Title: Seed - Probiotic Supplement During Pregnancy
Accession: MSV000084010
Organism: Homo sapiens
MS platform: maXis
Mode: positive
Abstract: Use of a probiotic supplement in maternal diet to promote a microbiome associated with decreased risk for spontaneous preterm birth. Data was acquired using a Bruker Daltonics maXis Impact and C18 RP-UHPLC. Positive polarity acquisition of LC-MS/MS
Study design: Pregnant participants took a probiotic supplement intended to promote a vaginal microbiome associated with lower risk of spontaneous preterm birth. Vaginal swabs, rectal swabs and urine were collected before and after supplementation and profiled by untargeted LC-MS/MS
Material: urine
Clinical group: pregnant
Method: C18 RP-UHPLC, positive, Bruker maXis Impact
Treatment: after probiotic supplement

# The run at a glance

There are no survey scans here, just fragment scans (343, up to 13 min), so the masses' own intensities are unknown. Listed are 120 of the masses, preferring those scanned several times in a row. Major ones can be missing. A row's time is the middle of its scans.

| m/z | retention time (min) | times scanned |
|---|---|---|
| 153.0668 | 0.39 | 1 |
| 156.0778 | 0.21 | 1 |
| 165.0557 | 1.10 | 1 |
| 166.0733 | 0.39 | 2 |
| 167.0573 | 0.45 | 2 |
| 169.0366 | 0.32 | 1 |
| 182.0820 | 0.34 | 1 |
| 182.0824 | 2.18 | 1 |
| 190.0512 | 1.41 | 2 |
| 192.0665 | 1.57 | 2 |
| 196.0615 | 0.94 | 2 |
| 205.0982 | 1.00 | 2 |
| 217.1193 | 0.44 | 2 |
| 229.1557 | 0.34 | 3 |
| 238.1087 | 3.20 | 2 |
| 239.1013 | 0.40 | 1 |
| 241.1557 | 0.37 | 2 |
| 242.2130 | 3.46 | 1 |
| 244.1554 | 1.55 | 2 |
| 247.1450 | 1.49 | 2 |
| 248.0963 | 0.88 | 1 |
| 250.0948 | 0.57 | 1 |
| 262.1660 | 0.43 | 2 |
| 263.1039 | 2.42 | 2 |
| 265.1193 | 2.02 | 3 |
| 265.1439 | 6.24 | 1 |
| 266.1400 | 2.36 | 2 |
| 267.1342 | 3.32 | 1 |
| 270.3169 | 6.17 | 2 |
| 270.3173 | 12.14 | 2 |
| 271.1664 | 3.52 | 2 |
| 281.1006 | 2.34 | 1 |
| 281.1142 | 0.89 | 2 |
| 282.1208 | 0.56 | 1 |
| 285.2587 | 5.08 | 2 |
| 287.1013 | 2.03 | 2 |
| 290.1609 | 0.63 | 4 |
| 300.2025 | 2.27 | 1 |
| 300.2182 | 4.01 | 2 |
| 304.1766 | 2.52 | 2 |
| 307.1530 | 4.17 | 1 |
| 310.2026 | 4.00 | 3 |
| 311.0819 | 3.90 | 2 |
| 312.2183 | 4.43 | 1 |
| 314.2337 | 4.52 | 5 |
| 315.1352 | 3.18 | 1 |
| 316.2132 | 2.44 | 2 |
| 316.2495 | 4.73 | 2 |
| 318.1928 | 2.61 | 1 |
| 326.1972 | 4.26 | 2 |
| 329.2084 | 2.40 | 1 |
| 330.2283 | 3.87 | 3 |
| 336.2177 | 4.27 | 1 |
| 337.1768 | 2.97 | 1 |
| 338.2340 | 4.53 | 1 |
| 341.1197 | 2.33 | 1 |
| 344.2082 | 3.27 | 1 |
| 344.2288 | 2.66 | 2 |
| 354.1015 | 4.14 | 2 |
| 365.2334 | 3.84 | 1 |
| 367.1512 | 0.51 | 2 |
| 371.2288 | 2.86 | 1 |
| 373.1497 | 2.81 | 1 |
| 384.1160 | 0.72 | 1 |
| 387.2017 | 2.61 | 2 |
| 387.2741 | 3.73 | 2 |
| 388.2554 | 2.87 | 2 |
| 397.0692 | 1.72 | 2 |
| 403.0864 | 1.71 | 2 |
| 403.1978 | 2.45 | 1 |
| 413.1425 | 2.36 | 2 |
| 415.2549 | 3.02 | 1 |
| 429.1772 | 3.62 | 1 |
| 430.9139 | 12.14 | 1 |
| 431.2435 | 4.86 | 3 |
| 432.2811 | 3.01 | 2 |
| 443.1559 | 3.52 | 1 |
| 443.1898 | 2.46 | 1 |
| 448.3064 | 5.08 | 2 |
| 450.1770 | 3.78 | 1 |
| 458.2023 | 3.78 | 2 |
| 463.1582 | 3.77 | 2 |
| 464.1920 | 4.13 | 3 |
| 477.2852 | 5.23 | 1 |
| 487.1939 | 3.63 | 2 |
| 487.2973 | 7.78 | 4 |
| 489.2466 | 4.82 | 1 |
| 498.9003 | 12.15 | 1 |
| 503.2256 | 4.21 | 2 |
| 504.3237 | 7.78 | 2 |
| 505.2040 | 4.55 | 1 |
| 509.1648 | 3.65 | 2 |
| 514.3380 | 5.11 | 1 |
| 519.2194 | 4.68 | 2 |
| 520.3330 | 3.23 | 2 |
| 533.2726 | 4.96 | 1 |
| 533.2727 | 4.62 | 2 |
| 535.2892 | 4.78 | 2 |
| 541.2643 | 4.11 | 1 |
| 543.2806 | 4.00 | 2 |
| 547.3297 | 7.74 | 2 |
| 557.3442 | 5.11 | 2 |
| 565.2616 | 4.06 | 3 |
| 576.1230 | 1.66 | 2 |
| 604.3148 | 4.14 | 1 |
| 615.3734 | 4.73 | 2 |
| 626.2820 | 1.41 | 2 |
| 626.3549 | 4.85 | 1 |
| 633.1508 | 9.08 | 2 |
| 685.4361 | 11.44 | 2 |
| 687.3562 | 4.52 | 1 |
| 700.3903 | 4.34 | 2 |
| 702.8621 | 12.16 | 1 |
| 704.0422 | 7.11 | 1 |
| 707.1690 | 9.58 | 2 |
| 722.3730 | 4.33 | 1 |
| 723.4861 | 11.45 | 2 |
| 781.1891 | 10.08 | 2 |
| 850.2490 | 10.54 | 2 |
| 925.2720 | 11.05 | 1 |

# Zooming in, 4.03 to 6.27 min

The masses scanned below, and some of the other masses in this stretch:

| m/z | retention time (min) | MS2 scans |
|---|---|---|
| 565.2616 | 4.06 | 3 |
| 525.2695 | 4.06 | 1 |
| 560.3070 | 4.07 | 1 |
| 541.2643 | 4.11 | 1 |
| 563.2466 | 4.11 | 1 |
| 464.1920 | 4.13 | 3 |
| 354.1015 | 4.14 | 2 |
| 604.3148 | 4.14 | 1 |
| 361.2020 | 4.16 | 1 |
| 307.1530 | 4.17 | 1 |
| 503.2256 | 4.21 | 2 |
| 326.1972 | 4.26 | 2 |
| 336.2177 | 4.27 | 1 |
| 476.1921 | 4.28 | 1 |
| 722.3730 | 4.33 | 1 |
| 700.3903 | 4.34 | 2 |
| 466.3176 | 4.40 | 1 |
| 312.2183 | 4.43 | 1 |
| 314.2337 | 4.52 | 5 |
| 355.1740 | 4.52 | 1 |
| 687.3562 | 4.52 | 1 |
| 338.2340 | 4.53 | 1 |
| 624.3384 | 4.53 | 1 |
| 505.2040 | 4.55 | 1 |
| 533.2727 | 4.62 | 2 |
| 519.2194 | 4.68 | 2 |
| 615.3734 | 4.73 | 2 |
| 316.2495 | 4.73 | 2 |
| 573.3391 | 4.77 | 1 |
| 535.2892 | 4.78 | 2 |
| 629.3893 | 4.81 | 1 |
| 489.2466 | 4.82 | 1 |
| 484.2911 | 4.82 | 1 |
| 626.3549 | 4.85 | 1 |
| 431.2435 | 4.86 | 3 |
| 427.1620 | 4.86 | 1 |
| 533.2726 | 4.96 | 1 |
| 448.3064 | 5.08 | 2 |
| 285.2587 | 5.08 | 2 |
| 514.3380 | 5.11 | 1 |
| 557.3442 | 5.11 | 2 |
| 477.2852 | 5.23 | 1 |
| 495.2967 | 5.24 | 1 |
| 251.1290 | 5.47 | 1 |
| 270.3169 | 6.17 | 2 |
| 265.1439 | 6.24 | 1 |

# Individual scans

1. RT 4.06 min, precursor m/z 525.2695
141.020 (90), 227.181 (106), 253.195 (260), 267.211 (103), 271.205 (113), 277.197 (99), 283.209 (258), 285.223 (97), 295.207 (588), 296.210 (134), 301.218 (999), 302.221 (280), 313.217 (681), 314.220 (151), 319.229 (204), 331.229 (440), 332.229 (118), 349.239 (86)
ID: C27H41O10+; most likely C27H40O10 as [M+H]+. No structure assigned. Confidence 0.79. Likely class: Steroids and steroid derivatives.
Annotated peaks: 349.239 C21H33O4+; 331.229 C21H31O3+; 319.229 C20H31O3+; 313.217 C21H29O2+; 301.218 C20H29O2+; 295.207 C21H27O+; 285.223 C20H29O+; 283.209 C20H27O+; 277.197 C21H25+; 267.211 C20H27+; 253.195 C19H25+; 227.181 C17H23+; 141.020 C6H5O4+
Candidates for C27H40O10 [M+H]+, with the chance of each: CC12CC(=O)C3C(CCC4CC(O)CCC43C)C1CCC2C(=O)COC1OC(C(=O)O)C(O)C(O)C1O 8%; CC12CC(=O)C3C(CCC4CC(OC5OC(C(=O)O)C(O)C(O)C5O)CCC43C)C1CCC2C(=O)CO 7%; CC12CCC(=O)CC1CCC1C2CCC2(C)C1CCC2(O)C(=O)COC1OC(C(=O)O)C(O)C(O)C1O (in silico) 3%; other 82%

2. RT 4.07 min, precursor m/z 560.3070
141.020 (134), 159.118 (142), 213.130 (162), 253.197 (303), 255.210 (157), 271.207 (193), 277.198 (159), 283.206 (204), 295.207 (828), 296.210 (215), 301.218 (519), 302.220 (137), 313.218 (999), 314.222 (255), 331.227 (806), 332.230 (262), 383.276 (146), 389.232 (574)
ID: By mass alone: 159.118 C12H15+, 141.020 C6H5O4+. No confident formula. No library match.

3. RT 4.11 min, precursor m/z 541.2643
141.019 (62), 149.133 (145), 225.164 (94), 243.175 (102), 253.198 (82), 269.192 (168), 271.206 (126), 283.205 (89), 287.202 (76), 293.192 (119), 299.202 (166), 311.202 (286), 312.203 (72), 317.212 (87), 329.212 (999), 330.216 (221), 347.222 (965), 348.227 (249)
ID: [M+H]+ of C27H40O11; a weak lead is CC12CCC(OC3OC(C(=O)O)C(O)C(O)C3O)CC1CCC1C2C(=O)CC2(C)C1CCC2(O)C(=O)CO or something close to it. Confidence 0.52. Likely class: Steroids and steroid derivatives.
Annotated peaks: 347.222 C21H31O4+; 329.212 C21H29O3+; 317.212 C20H29O3+; 311.202 C21H27O2+; 299.202 C20H27O2+; 293.192 C21H25O+; 287.202 C19H27O2+; 271.206 C19H27O+; 269.192 C19H25O+; 253.198 C19H25+; 243.175 C17H23O+; 225.164 C17H21+; 149.133 C11H17+; 141.019 C6H5O4+
Candidates for C27H40O11 [M+H]+, with the chance of each: CC12CCC(OC3OC(C(=O)O)C(O)C(O)C3O)CC1CCC1C2C(=O)CC2(C)C1CCC2(O)C(=O)CO 33%; CC12CCC(O)CC1CCC1C2C(=O)CC2(C)C1CCC2(O)C(=O)COC1OC(C(=O)O)C(O)C(O)C1O 23%; other 44%

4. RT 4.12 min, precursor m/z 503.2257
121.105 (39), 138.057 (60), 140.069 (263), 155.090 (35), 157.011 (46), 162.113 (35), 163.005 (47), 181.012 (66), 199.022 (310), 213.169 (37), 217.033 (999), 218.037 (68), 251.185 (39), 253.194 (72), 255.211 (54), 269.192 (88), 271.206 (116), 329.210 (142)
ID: C25H36NaO9+; most likely C25H36O9 as [M+Na]+. No structure assigned. A better scan would help confirm this. Confidence 0.75.
Annotated peaks: 329.210 C19H30NaO3+; 269.192 C19H25O+; 217.033 C6H10NaO7+; 199.022 C6H8NaO6+; 181.012 C6H6NaO5+; 157.011 C4H6NaO5+
Candidates for C25H36O9 [M+Na]+, with the chance of each: 11-Oxo-androsterone glucuronide, CC12CC(=O)C3C(CCC4CC(OC5OC(C(=O)O)C(O)C(O)C5O)CCC43C)C1CCC2=O 16%; other 84%

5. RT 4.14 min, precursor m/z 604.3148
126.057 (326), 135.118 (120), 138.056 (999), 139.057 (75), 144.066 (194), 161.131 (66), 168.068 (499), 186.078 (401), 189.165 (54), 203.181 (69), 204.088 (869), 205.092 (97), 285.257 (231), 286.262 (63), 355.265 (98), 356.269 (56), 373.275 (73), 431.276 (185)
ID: By mass alone: 144.066 C6H10NO3+, 138.056 C7H8NO2+, 135.118 C10H15+, 126.057 C6H8NO2+. No confident formula. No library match.

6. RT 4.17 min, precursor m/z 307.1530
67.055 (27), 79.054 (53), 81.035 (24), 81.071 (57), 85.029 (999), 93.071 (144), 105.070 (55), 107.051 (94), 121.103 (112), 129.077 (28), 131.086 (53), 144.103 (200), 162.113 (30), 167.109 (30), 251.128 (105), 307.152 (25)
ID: By mass alone: 144.103 C7H14NO2+, 131.086 C10H11+, 105.070 C8H9+, 93.071 C7H9+, 85.029 C4H5O2+, 79.054 C6H7+. No confident formula. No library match.

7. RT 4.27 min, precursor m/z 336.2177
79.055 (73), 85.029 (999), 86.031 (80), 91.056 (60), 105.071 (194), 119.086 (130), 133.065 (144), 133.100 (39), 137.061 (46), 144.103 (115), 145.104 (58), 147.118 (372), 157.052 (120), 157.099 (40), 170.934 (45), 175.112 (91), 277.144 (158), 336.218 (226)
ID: Tentatively the lipid CAR 12:4 (C19H29NO4, [M+H]+). Confidence 0.63.
Annotated peaks: 336.218 C19H30NO4+ precursor; 277.144 C16H21O4+ loss of C3H9N; 147.118 C11H15+; 144.103 C7H14NO2+; 137.061 C8H9O2+; 133.065 C9H9O+; 119.086 C9H11+; 105.071 C8H9+; 85.029 C4H5O2+; 79.055 C6H7+

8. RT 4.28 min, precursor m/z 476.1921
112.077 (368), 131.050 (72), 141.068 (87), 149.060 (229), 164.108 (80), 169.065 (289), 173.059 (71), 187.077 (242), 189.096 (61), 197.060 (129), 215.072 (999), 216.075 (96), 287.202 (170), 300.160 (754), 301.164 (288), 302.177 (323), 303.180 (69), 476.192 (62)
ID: Tentative composition C24H30NO9+. Confidence 0.59.
Annotated peaks: 476.192 C24H30NO9+ precursor; 302.177 C18H24NO3+; 300.160 C18H22NO3+; 287.202 C19H27O2+; 215.072 C13H11O3+; 187.077 C12H11O2+; 169.065 C12H9O+; 164.108 C10H14NO+; 149.060 C9H9O2+; 131.050 C9H7O+; 112.077 C6H10NO+

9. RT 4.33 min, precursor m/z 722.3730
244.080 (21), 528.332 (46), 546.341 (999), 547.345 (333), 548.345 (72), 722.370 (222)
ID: C35H57NNaO13+; most likely C35H57NO13 as [M+Na]+. No structure assigned. Another ion of the same compound would help confirm this. Confidence 0.83.
Annotated peaks: 722.370 C35H57NNaO13+ precursor; 528.332 C29H47NNaO6+

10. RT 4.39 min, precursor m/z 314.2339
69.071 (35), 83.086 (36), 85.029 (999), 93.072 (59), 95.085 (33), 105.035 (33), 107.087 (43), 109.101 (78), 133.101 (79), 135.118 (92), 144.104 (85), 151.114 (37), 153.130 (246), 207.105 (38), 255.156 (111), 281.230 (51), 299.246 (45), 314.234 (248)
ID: Ion formula C17H32NO4+; adduct and structure open. A better scan would help confirm this. Confidence 0.96.
Annotated peaks: 314.234 C17H32NO4+ precursor; 135.118 C10H15+; 107.087 C8H11+; 85.029 C4H5O2+

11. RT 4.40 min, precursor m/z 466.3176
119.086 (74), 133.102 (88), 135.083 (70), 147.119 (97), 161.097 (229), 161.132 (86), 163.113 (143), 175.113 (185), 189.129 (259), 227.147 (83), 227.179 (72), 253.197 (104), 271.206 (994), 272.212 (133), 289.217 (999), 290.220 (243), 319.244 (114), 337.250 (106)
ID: Tentative composition C26H44NO6+. Confidence 0.76.
Annotated peaks: 319.244 C24H31+; 289.217 C19H29O2+; 271.206 C19H27O+; 253.197 C19H25+; 189.129 C13H17O+; 175.113 C12H15O+; 163.113 C11H15O+; 161.097 C11H13O+; 133.102 C10H13+; 119.086 C9H11+

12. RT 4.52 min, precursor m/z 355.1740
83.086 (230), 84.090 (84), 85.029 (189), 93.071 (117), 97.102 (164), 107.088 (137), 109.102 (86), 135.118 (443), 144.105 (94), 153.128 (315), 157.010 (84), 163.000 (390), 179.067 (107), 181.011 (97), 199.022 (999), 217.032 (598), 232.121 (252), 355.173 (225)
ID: [M+Na]+ of C16H28O7; a weak lead is CC1CCC(C(C)C)C(OC2OC(C(=O)O)C(O)C(O)C2O)C1 or something close to it. Confidence 0.55. Likely class: Organooxygen compounds.
Annotated peaks: 355.173 C16H28NaO7+ precursor; 217.032 C6H10NaO7+; 199.022 C6H8NaO6+; 181.011 C6H6NaO5+; 153.128 C10H17O+; 135.118 C10H15+; 109.102 C8H13+; 97.102 C7H13+; 93.071 C7H9+; 85.029 C4H5O2+; 83.086 C6H11+

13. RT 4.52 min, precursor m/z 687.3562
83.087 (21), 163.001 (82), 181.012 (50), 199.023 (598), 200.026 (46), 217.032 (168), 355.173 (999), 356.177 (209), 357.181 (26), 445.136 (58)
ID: Elutes with scan 12, and the two masses fit one molecule, C16H28O7, as [M+Na]+ there and [2M+Na]+ here. So this ion is probably C32H56NaO14+.
Annotated peaks: 445.136 C17H26NaO12+; 355.173 C16H28NaO7+; 217.032 C6H10NaO7+; 199.023 C6H8NaO6+; 181.012 C6H6NaO5+; 163.001 C6H4NaO4+

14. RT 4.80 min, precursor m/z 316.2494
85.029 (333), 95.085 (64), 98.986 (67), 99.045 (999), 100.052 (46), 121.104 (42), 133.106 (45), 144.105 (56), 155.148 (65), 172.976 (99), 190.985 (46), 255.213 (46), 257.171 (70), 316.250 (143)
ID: Ion formula C17H34NO4+; adduct and structure open. Confidence 0.98. Likely class: Fatty Acyls. A better scan would help confirm this.
Annotated peaks: 316.250 C17H34NO4+ precursor; 99.045 C5H7O2+; 95.085 C7H11+; 85.029 C4H5O2+

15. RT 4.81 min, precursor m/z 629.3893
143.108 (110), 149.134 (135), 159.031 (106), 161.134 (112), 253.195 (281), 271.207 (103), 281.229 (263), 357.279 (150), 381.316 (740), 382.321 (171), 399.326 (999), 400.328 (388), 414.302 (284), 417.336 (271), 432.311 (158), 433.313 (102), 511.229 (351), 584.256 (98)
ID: By mass alone: 161.134 C12H17+, 143.108 C8H15O2+. No confident formula. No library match.

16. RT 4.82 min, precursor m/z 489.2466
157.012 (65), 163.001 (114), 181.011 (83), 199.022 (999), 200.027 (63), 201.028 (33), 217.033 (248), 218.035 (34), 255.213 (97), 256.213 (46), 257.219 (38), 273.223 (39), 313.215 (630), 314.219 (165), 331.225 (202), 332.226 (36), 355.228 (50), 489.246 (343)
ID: [M+Na]+ of C25H38O8; probably Androsterone glucuronide, CC12CCC3C(CCC4CC(OC5OC(C(=O)O)C(O)C(O)C5O)CCC43C)C1CCC2=O or a near isomer. Confidence 0.88.
Annotated peaks: 489.246 C25H38NaO8+ precursor; 331.225 C19H32NaO3+; 313.215 C19H30NaO2+; 255.213 C19H27+; 217.033 C6H10NaO7+; 199.022 C6H8NaO6+; 181.011 C6H6NaO5+; 163.001 C6H4NaO4+; 157.012 C4H6NaO5+

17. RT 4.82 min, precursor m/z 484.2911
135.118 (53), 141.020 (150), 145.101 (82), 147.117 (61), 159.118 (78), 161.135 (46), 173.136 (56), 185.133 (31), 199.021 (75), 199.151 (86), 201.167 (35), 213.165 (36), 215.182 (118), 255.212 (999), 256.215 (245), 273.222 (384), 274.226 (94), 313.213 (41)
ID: Appears at about the same time as scan 16, and the two masses fit one molecule, C25H38O8, as [M+Na]+ there and [M+NH4]+ here. [M+NH4]+ of C25H38O8; probably Androsterone glucuronide, CC12CCC3C(CCC4CC(OC5OC(C(=O)O)C(O)C(O)C5O)CCC43C)C1CCC2=O or a near isomer. Confidence 0.75. Likely class: Steroids and steroid derivatives.
Annotated peaks: 273.222 C19H29O+; 255.212 C19H27+; 215.182 C16H23+; 159.118 C12H15+; 147.117 C11H15+; 145.101 C11H13+; 141.020 C6H5O4+; 135.118 C10H15+

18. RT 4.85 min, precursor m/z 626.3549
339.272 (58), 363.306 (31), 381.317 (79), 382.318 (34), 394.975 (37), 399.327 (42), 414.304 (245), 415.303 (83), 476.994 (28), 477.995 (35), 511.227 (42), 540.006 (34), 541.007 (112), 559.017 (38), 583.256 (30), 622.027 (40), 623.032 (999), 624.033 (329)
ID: C32H52NO11+; most likely C32H51NO11 as [M+H]+. No structure assigned. Much of the strong signal is not assigned to this ion.

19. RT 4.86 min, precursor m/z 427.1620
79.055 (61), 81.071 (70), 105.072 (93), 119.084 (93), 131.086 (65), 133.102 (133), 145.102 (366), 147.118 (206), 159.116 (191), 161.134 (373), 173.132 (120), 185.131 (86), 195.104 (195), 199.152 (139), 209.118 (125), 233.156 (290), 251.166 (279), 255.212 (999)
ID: Tentative composition C20H27O10+. Another ion of the same compound would help confirm this. Confidence 0.81.
Annotated peaks: 251.166 C15H23O3+; 233.156 C15H21O2+; 209.118 C12H17O3+; 161.134 C12H17+; 147.118 C11H15+; 145.102 C11H13+; 133.102 C10H13+; 131.086 C10H11+; 81.071 C6H9+; 79.055 C6H7+

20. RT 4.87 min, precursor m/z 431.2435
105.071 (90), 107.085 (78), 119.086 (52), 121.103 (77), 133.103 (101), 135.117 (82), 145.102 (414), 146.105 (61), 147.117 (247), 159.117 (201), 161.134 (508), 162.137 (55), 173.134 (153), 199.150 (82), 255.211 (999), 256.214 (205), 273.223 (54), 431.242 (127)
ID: [M+H-2H2O]+ of C25H38O8; probably Androsterone glucuronide, CC12CCC3C(CCC4CC(OC5OC(C(=O)O)C(O)C(O)C5O)CCC43C)C1CCC2=O or a near isomer. Confidence 0.82. Likely class: Steroids and steroid derivatives.
Annotated peaks: 431.242 C25H35O6+ precursor; 273.223 C19H29O+; 255.211 C19H27+; 173.134 C13H17+; 161.134 C12H17+; 159.117 C12H15+; 147.117 C11H15+; 145.102 C11H13+; 135.117 C10H15+; 133.103 C10H13+; 121.103 C9H13+; 119.086 C9H11+; 105.071 C8H9+

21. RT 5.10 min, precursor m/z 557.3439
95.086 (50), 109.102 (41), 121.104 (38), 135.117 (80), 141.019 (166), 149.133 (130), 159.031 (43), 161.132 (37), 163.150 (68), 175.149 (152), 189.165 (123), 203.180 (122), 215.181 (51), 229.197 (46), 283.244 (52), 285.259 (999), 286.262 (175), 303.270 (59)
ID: C28H49N2O9+; most likely C28H45NO9 as [M+NH4]+. No structure assigned. Confidence 0.76. Likely class: Steroids and steroid derivatives.
Annotated peaks: 303.270 C21H35O+; 285.259 C21H33+; 283.244 C21H31+; 229.197 C17H25+; 215.181 C16H23+; 203.180 C15H23+; 189.165 C14H21+; 175.149 C13H19+; 163.150 C12H19+; 159.031 C6H7O5+; 149.133 C11H17+; 141.019 C6H5O4+; 135.117 C10H15+; 109.102 C8H13+; 95.086 C7H11+
Candidates for C28H45NO9 [M+NH4]+, with the chance of each: CC(OC1OC(C(=O)O)C(O)C(O)C1O)C1CCC2C3CCC4CC(OC(N)=O)CCC4(C)C3CCC12C (in silico) 7%; CC(OC(N)=O)C1CCC2C3CCC4CC(OC5OC(C(=O)O)C(O)C(O)C5O)CCC4(C)C3CCC12C (in silico) 3%; other 90%

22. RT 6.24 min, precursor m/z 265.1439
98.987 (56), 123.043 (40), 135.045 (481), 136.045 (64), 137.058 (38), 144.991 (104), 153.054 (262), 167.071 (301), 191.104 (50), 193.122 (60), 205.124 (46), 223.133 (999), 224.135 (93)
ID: Losses from the precursor: C2H2O to 223.133. Formula candidates: C15H21O4+ 0.24. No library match.

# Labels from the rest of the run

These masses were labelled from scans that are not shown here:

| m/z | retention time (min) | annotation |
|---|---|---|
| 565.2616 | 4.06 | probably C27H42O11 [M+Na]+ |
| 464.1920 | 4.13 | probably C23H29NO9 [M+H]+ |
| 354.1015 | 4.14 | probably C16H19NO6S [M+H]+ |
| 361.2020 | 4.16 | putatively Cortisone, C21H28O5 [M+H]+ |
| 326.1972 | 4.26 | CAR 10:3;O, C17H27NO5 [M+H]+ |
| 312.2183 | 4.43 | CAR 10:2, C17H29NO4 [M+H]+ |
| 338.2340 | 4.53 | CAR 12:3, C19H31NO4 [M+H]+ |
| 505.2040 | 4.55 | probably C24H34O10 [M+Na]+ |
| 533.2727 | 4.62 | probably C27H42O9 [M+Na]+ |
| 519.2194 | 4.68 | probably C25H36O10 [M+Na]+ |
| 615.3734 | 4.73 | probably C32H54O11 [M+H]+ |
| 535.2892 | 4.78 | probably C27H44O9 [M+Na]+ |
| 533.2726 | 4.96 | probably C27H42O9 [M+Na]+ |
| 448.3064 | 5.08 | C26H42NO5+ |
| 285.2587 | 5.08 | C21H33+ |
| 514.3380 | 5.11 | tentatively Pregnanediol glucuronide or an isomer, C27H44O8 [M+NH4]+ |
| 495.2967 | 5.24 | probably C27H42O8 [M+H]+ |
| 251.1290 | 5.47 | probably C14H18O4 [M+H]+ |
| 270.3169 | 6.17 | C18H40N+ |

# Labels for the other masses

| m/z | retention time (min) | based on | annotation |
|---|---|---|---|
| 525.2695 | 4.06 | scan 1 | probably C27H40O10 [M+H]+ |
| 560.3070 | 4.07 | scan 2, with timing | probably [M+NH4]+ of the molecule that gives 565.2616 (C27H42O11) |
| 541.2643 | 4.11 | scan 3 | tentatively CC12CCC(OC3OC(C(=O)O)C(O)C(O)C3O)CC1CCC1C2C(=O)CC2(C)C1CCC2(O)C(=O)CO or an isomer, C27H40O11 [M+H]+ |
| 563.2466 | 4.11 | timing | probably [M+Na]+ of the molecule that gives 541.2643 (C27H40O11) |
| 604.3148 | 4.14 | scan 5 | unlabelled |
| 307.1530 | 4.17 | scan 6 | unlabelled |
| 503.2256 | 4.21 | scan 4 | probably C25H36O9 [M+Na]+ |
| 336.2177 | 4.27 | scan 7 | tentatively CAR 12:4, C19H29NO4 [M+H]+ |
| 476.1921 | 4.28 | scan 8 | tentatively C24H30NO9+ |
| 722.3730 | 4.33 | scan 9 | probably C35H57NO13 [M+Na]+ |
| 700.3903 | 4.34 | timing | probably [M+H]+ of the molecule that gives 722.3730 (C35H57NO13) |
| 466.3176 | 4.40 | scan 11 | tentatively C26H44NO6+ |
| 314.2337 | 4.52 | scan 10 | probably C17H32NO4+ |
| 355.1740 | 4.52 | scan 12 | tentatively CC1CCC(C(C)C)C(OC2OC(C(=O)O)C(O)C(O)C2O)C1 or an isomer, C16H28O7 [M+Na]+ |
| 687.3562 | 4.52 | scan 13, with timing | probably [2M+Na]+ of the molecule that gives 355.1740 (tentatively CC1CCC(C(C)C)C(OC2OC(C(=O)O)C(O)C(O)C2O)C1 or an isomer) |
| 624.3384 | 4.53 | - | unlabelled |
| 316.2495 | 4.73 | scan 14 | probably C17H34NO4+ |
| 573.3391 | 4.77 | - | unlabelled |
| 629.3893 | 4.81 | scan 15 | unlabelled |
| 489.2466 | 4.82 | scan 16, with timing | probably [M+Na]+ of the molecule that gives 484.2911 (likely Androsterone glucuronide or an isomer) |
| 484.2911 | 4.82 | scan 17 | likely Androsterone glucuronide or an isomer, C25H38O8 [M+NH4]+ |
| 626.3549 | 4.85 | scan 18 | probably C32H51NO11 [M+H]+ (the spectrum may be mixed) |
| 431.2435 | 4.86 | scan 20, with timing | probably [M+H-2H2O]+ of the molecule that gives 484.2911 (likely Androsterone glucuronide or an isomer) |
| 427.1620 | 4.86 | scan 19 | tentatively C20H27O10+ |
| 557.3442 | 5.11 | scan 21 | probably C28H45NO9 [M+NH4]+ |
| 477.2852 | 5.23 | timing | probably [M+H-H2O]+ of the molecule that gives 495.2967 (C27H42O8) |
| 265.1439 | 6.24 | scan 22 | unlabelled |

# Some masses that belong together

- At 4.06 min, 2 masses probably come from one molecule, C27H42O11: 565.2616 [M+Na]+ and 560.3070 [M+NH4]+.
- At 4.11 min, 2 masses probably come from one molecule, tentatively CC12CCC(OC3OC(C(=O)O)C(O)C(O)C3O)CC1CCC1C2C(=O)CC2(C)C1CCC2(O)C(=O)CO or an isomer (C27H40O11): 541.2643 [M+H]+ and 563.2466 [M+Na]+.
- At 4.33 min, 2 masses probably come from one molecule, C35H57NO13: 722.3730 [M+Na]+ and 700.3903 [M+H]+.
- At 4.52 min, 2 masses probably come from one molecule, tentatively CC1CCC(C(C)C)C(OC2OC(C(=O)O)C(O)C(O)C2O)C1 or an isomer (C16H28O7): 355.1740 [M+Na]+ and 687.3562 [2M+Na]+.
- At 4.82 min, 3 masses probably come from one molecule, likely Androsterone glucuronide or an isomer (C25H38O8): 484.2911 [M+NH4]+, 489.2466 [M+Na]+ and 431.2435 [M+H-2H2O]+.
- At 5.24 min, 2 masses probably come from one molecule, C27H42O8: 495.2967 [M+H]+ and 477.2852 [M+H-H2O]+.